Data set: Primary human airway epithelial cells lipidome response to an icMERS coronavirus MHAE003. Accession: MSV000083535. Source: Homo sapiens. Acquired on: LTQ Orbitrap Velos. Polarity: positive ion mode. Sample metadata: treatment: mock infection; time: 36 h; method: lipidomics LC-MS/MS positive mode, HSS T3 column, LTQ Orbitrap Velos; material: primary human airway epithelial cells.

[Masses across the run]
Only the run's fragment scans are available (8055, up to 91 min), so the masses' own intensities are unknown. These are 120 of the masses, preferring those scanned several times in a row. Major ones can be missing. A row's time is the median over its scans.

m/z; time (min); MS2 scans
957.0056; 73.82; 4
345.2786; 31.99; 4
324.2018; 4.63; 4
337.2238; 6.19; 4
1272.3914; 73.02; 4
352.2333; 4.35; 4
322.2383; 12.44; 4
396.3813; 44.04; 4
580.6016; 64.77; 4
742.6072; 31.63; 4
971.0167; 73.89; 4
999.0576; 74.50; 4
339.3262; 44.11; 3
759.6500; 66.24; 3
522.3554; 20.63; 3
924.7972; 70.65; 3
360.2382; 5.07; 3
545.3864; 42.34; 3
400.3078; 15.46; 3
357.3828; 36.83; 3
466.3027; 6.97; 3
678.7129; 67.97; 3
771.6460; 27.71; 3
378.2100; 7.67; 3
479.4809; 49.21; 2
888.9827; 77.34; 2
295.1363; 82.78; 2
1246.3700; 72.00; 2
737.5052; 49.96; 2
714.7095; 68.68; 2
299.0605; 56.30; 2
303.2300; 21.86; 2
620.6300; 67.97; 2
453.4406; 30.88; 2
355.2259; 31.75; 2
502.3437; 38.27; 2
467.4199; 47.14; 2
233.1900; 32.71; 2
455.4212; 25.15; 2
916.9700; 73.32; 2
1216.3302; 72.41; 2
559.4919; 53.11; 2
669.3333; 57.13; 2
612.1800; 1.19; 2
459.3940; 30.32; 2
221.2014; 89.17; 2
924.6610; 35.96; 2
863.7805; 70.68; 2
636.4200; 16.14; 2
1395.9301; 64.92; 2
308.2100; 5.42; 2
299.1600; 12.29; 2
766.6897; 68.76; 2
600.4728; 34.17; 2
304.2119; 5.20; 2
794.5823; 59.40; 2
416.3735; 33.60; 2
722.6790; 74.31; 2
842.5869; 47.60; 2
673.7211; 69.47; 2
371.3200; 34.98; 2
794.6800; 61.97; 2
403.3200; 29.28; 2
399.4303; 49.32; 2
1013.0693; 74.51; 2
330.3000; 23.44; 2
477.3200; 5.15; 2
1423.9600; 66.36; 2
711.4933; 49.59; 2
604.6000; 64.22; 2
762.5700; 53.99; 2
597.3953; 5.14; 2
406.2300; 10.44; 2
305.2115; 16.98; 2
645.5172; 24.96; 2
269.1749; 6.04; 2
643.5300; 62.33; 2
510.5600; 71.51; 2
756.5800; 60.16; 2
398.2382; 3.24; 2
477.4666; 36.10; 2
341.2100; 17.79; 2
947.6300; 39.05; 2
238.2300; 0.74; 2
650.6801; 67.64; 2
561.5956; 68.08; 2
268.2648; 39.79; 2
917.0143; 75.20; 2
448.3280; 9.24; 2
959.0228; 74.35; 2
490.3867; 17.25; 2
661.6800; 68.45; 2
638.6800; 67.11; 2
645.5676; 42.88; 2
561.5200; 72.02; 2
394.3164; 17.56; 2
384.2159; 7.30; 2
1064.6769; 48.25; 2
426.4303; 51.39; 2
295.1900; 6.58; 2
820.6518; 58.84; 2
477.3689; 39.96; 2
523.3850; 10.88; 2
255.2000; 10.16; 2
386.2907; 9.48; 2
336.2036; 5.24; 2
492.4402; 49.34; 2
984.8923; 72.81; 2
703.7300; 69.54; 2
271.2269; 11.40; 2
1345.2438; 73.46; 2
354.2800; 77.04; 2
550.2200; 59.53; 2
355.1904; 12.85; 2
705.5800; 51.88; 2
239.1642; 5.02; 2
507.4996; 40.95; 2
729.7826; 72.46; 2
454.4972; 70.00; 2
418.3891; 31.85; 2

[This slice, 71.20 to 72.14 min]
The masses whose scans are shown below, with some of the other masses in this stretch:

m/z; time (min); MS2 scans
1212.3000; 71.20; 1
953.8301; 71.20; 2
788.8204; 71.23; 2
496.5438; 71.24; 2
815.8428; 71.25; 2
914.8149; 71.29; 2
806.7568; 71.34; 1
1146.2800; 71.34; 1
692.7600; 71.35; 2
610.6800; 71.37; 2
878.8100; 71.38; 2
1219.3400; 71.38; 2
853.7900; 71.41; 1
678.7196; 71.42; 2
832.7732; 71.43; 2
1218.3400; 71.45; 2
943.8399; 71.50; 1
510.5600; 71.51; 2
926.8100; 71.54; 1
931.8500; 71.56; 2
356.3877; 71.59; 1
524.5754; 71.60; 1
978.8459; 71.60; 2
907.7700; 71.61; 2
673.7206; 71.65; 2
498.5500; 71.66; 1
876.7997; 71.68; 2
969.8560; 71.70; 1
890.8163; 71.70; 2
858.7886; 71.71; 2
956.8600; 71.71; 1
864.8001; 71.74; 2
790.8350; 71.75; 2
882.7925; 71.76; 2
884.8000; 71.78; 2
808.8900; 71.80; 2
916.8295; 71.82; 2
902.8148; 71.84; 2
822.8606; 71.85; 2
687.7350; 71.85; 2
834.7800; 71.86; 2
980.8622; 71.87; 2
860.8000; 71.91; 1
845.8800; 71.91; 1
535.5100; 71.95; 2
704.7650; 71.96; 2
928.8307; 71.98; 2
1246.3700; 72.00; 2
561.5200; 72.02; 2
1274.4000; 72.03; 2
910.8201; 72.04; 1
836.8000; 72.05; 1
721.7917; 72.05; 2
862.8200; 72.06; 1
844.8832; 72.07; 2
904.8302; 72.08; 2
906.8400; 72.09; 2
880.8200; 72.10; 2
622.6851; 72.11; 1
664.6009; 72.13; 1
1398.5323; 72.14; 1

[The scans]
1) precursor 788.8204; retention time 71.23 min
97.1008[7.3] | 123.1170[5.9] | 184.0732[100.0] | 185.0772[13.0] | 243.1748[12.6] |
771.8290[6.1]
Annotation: By mass alone: 123.1170 C9H15+, 97.1008 C7H13+.

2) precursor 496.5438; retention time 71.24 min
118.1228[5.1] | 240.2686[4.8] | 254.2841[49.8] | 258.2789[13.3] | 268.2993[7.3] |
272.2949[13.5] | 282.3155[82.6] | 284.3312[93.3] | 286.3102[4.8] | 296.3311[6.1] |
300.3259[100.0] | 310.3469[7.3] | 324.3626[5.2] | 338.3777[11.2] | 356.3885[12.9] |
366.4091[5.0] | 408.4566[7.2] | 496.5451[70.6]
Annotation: C33H70NO+; most likely C33H70NO as [M]+. No structure assigned.
Candidates for C33H70NO [M]+, with the chance of each: CCCCCCCCCCCCCCCC[N+](C)(CCO)CCCCCCCCCCCCCC (in silico) 0.15; 3-hydroxybutyl-methyl-di(tetradecyl)azanium, CCCCCCCCCCCCCC[N+](C)(CCCCCCCCCCCCCC)CCC(C)O 0.05; CCCCCCCCCCCCCCCC[N+](C)(CCCCCCCCCCCCCC)C(C)O (in silico) 0.04; something else 0.76
Annotated peaks: 496.5451 = C33H70NO+ precursor; 408.4566 = C28H58N+ loss of C5H12O; 366.4091 = C25H52N+; 356.3885 = C23H50NO+; 338.3777 = C23H48N+; 324.3626 = C22H46N+; 310.3469 = C21H44N+; 300.3259 = C19H42NO+; 296.3311 = C20H42N+; 286.3102 = C18H40NO+; 284.3312 = C19H42N+; 282.3155 = C19H40N+; 272.2949 = C17H38NO+; 268.2993 = C18H38N+; 258.2789 = C16H36NO+; 254.2841 = C17H36N+; 240.2686 = C16H34N+; 118.1228 = C6H16NO+

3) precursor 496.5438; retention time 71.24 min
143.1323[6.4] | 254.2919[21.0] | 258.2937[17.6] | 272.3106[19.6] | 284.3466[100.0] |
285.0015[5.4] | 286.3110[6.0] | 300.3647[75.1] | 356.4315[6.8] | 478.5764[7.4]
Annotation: Composition C33H70NO+; not identified further. This scan alone may not settle the call. Much of the strong signal is not assigned to this ion.

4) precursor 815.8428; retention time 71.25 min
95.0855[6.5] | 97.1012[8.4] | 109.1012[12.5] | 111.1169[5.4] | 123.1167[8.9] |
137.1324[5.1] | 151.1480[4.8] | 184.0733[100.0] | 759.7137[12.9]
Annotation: By mass alone: 137.1324 C10H17+, 123.1167 C9H15+, 111.1169 C8H15+, 109.1012 C8H13+, 97.1012 C7H13+, 95.0855 C7H11+.

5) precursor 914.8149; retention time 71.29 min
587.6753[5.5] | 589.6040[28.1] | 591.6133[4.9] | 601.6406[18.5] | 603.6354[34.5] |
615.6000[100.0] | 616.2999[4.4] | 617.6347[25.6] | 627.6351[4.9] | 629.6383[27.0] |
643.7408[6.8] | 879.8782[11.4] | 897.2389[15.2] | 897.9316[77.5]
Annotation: Ion formula probably C58H108NO6+.

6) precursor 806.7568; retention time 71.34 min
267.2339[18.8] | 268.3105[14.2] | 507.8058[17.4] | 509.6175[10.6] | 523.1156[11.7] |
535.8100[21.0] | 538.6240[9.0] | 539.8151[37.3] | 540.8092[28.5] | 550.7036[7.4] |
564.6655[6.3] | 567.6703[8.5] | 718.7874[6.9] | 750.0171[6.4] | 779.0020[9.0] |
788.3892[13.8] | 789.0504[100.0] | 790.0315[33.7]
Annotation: Ion formula probably C51H100NO5+.

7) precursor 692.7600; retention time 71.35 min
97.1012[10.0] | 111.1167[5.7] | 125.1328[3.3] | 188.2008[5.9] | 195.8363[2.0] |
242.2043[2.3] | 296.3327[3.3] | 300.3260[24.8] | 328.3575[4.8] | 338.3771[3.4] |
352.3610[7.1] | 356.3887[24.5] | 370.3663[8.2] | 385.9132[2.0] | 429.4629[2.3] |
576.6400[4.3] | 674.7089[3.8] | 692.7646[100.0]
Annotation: Reads as inorganic or metal-containing ion. This scan alone may not settle the call.

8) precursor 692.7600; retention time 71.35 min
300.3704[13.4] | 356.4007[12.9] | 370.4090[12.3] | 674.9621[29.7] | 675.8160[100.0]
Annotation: Reads as inorganic or metal-containing ion. This scan alone may not settle the call.

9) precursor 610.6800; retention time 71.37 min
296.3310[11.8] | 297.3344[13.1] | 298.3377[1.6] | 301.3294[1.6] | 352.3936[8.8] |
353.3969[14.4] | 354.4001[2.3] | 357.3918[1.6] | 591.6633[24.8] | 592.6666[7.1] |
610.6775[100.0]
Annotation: Reads as inorganic or metal-containing ion. This scan alone may not settle the call.

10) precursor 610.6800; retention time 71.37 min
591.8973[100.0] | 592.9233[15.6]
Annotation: Reads as inorganic or metal-containing ion. This scan alone may not settle the call.

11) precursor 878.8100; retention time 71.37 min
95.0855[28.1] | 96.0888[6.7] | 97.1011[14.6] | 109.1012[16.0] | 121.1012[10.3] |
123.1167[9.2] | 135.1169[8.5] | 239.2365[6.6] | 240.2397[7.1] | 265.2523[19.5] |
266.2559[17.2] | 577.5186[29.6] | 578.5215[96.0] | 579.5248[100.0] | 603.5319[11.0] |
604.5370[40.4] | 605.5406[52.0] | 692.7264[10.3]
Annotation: Ion formula probably C55H106NO6+. The selected precursor is its M+2 isotope peak.

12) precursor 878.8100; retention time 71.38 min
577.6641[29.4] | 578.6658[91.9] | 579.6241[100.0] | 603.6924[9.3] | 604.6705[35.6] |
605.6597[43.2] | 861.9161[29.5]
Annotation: Ion formula probably C55H106NO6+. The selected precursor is its M+2 isotope peak.

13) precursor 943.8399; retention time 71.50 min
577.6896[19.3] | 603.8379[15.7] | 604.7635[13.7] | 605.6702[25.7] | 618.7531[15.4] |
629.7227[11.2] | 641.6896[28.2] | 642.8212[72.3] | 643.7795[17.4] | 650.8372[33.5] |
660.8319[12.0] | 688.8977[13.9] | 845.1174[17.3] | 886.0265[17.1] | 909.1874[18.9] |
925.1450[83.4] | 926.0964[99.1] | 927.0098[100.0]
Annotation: Composition C59H111N2O6+; not identified further. Another ion of the same compound would help confirm this.

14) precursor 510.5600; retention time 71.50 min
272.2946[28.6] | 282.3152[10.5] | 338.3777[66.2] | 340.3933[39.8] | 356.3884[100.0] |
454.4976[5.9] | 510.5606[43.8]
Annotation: C34H72NO+; most likely C34H72NO as [M]+. No structure assigned.
Candidates for C34H72NO [M]+, with the chance of each: CCCCCCCCCCCCCCCCC[N+](CCO)(CCCC)CCCCCCCCCCC (in silico) 0.14; something else 0.86
Annotated peaks: 510.5606 = C34H72NO+ precursor; 454.4976 = C30H64NO+ loss of C4H8; 356.3884 = C23H50NO+; 340.3933 = C23H50N+; 338.3777 = C23H48N+; 282.3152 = C19H40N+; 272.2946 = C17H38NO+

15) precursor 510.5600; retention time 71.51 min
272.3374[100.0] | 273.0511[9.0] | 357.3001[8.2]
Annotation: Ion formula probably C34H72NO+. Much of the strong signal is not assigned to this ion.

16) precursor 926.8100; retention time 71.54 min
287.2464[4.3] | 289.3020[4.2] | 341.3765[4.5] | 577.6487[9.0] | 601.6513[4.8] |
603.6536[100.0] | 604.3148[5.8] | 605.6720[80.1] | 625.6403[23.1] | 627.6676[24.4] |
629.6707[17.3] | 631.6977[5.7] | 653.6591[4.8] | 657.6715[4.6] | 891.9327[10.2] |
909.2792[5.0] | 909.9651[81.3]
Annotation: Composition C59H108NO6+; not identified further. This scan alone may not settle the call.

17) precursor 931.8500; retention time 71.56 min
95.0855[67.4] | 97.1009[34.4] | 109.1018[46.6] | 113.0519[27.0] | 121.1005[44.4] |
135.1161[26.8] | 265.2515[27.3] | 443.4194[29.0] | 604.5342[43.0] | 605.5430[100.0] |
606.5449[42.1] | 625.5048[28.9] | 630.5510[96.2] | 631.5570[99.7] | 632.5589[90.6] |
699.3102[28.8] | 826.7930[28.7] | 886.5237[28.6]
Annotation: By mass alone: 121.1005 C9H13+, 109.1018 C8H13+, 97.1009 C7H13+, 95.0855 C7H11+.

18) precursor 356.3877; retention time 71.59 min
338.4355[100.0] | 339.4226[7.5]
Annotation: Ion formula probably C23H50NO+. This scan alone may not settle the call.

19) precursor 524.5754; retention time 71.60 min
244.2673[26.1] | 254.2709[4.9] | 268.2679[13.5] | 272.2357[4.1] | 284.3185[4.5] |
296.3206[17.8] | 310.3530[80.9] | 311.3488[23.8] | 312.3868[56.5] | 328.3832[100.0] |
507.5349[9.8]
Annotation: Ion formula probably C35H74NO+.

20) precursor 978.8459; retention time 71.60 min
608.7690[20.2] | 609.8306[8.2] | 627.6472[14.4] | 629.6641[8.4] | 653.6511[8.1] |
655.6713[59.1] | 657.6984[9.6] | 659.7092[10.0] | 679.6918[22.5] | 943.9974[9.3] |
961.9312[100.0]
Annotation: Ion formula probably C63H112NO6+.

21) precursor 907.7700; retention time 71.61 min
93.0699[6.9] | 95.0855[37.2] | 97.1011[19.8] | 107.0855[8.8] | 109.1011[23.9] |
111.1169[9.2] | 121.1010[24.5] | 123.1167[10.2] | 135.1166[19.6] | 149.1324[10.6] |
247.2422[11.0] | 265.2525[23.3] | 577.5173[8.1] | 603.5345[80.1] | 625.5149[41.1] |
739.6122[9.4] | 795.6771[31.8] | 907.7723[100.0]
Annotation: Ion formula probably C57H104NaO6+.
Annotated peaks: 907.7723 = C57H104NaO6+ precursor; 265.2525 = C18H33O+; 247.2422 = C18H31+; 149.1324 = C11H17+; 135.1166 = C10H15+; 123.1167 = C9H15+; 121.1010 = C9H13+; 111.1169 = C8H15+; 109.1011 = C8H13+; 107.0855 = C8H11+; 97.1011 = C7H13+; 95.0855 = C7H11+; 93.0699 = C7H9+

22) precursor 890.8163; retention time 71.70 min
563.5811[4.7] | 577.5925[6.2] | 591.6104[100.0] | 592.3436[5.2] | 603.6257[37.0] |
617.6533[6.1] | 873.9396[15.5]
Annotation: Ion formula probably C56H108NO6+.
Annotated peaks: 591.6104 = C40H79O2+; 577.5925 = C39H77O2+

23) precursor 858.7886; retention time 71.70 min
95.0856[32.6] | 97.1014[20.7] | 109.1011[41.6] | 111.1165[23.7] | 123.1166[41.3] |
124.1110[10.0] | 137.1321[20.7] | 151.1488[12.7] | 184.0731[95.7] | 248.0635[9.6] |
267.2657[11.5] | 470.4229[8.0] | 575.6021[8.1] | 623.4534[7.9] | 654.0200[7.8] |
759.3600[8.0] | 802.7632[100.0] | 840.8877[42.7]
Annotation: By mass alone: 151.1488 C11H19+, 137.1321 C10H17+, 123.1166 C9H15+, 111.1165 C8H15+, 109.1011 C8H13+, 97.1014 C7H13+, 95.0856 C7H11+.

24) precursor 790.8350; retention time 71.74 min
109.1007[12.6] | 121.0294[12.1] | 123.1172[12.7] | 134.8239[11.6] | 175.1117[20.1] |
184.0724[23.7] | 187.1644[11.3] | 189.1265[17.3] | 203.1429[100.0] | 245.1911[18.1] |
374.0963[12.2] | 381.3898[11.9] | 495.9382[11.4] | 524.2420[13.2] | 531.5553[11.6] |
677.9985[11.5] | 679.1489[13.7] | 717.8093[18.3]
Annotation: Ion formula probably C53H108NO2+.

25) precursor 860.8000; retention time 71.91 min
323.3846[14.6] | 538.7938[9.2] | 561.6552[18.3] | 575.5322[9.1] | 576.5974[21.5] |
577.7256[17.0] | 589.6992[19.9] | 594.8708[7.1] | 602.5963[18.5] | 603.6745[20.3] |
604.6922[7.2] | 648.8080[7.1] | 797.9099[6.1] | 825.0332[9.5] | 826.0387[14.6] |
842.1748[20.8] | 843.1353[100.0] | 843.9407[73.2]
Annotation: Ion formula probably C55H106NO5+. This scan alone may not settle the call.

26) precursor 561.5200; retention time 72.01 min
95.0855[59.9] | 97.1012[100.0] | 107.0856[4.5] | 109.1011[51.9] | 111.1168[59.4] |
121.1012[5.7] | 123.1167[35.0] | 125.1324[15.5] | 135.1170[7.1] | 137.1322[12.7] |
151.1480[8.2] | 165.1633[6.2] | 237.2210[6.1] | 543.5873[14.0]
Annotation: Candidate ion formulas, none certain: C32H69N2O5+ 0.30; C37H69O3+ 0.21. By mass alone: 165.1633 C12H21+, 151.1480 C11H19+, 137.1322 C10H17+, 135.1170 C10H15+, 125.1324 C9H17+, 123.1167 C9H15+, 121.1012 C9H13+, 111.1168 C8H15+, 109.1011 C8H13+, 97.1012 C7H13+, 95.0855 C7H11+.

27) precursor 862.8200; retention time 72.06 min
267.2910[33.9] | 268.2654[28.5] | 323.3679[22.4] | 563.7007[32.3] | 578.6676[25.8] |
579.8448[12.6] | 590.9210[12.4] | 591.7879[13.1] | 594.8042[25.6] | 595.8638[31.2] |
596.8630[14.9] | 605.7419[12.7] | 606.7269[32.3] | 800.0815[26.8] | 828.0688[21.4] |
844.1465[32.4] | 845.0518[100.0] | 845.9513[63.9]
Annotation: Ion formula probably C55H108NO5+.

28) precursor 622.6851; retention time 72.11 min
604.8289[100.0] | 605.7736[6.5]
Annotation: Ion formula probably C42H88NO+. This scan alone may not settle the call.

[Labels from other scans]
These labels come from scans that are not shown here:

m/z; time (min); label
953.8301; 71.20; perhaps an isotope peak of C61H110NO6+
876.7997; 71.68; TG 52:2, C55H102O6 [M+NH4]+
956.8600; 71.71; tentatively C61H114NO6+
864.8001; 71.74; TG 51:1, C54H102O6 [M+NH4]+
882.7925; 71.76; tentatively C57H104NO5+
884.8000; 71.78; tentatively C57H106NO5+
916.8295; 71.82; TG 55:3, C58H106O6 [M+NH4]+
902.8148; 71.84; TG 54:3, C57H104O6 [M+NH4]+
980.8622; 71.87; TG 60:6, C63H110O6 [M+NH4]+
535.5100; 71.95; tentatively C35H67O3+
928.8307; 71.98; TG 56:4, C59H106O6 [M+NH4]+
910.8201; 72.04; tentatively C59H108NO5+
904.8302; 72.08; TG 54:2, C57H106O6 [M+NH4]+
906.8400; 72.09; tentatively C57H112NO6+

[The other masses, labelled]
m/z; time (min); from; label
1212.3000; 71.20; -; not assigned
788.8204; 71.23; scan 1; not assigned
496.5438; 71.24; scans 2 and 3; probably C33H70NO [M]+
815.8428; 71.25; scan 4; not assigned
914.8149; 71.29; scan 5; tentatively C58H108NO6+
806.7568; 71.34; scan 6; tentatively C51H100NO5+
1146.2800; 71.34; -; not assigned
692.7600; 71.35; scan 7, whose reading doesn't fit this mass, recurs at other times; not assigned (perhaps background, or a peak's tail)
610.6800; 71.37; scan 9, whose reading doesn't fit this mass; not assigned
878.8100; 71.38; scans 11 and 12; perhaps an isotope peak of C55H106NO6+
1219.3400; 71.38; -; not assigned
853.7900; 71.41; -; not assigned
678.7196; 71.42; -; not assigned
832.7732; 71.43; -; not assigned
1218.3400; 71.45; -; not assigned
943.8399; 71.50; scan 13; probably C59H111N2O6+
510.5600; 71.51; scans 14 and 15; probably C34H72NO [M]+
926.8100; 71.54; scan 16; probably C59H108NO6+
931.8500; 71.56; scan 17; not assigned
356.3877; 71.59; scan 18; tentatively C23H50NO+
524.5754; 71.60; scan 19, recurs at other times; tentatively C35H74NO+ (perhaps background, or a peak's tail)
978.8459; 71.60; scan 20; tentatively C63H112NO6+
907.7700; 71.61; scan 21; tentatively C57H104NaO6+
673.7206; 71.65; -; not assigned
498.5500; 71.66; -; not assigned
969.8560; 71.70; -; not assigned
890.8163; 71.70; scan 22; tentatively C56H108NO6+
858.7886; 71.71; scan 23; not assigned
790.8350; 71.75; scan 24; tentatively C53H108NO2+
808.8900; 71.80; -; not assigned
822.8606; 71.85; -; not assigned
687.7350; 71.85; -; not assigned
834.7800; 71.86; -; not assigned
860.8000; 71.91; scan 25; tentatively C55H106NO5+
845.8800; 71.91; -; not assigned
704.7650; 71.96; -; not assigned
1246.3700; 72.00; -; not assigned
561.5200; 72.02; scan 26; not assigned
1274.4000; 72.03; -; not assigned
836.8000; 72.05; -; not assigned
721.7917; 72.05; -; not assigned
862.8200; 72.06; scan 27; tentatively C55H108NO5+
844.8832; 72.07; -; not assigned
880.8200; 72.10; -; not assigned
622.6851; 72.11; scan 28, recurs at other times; tentatively C42H88NO+ (perhaps background, or a peak's tail)
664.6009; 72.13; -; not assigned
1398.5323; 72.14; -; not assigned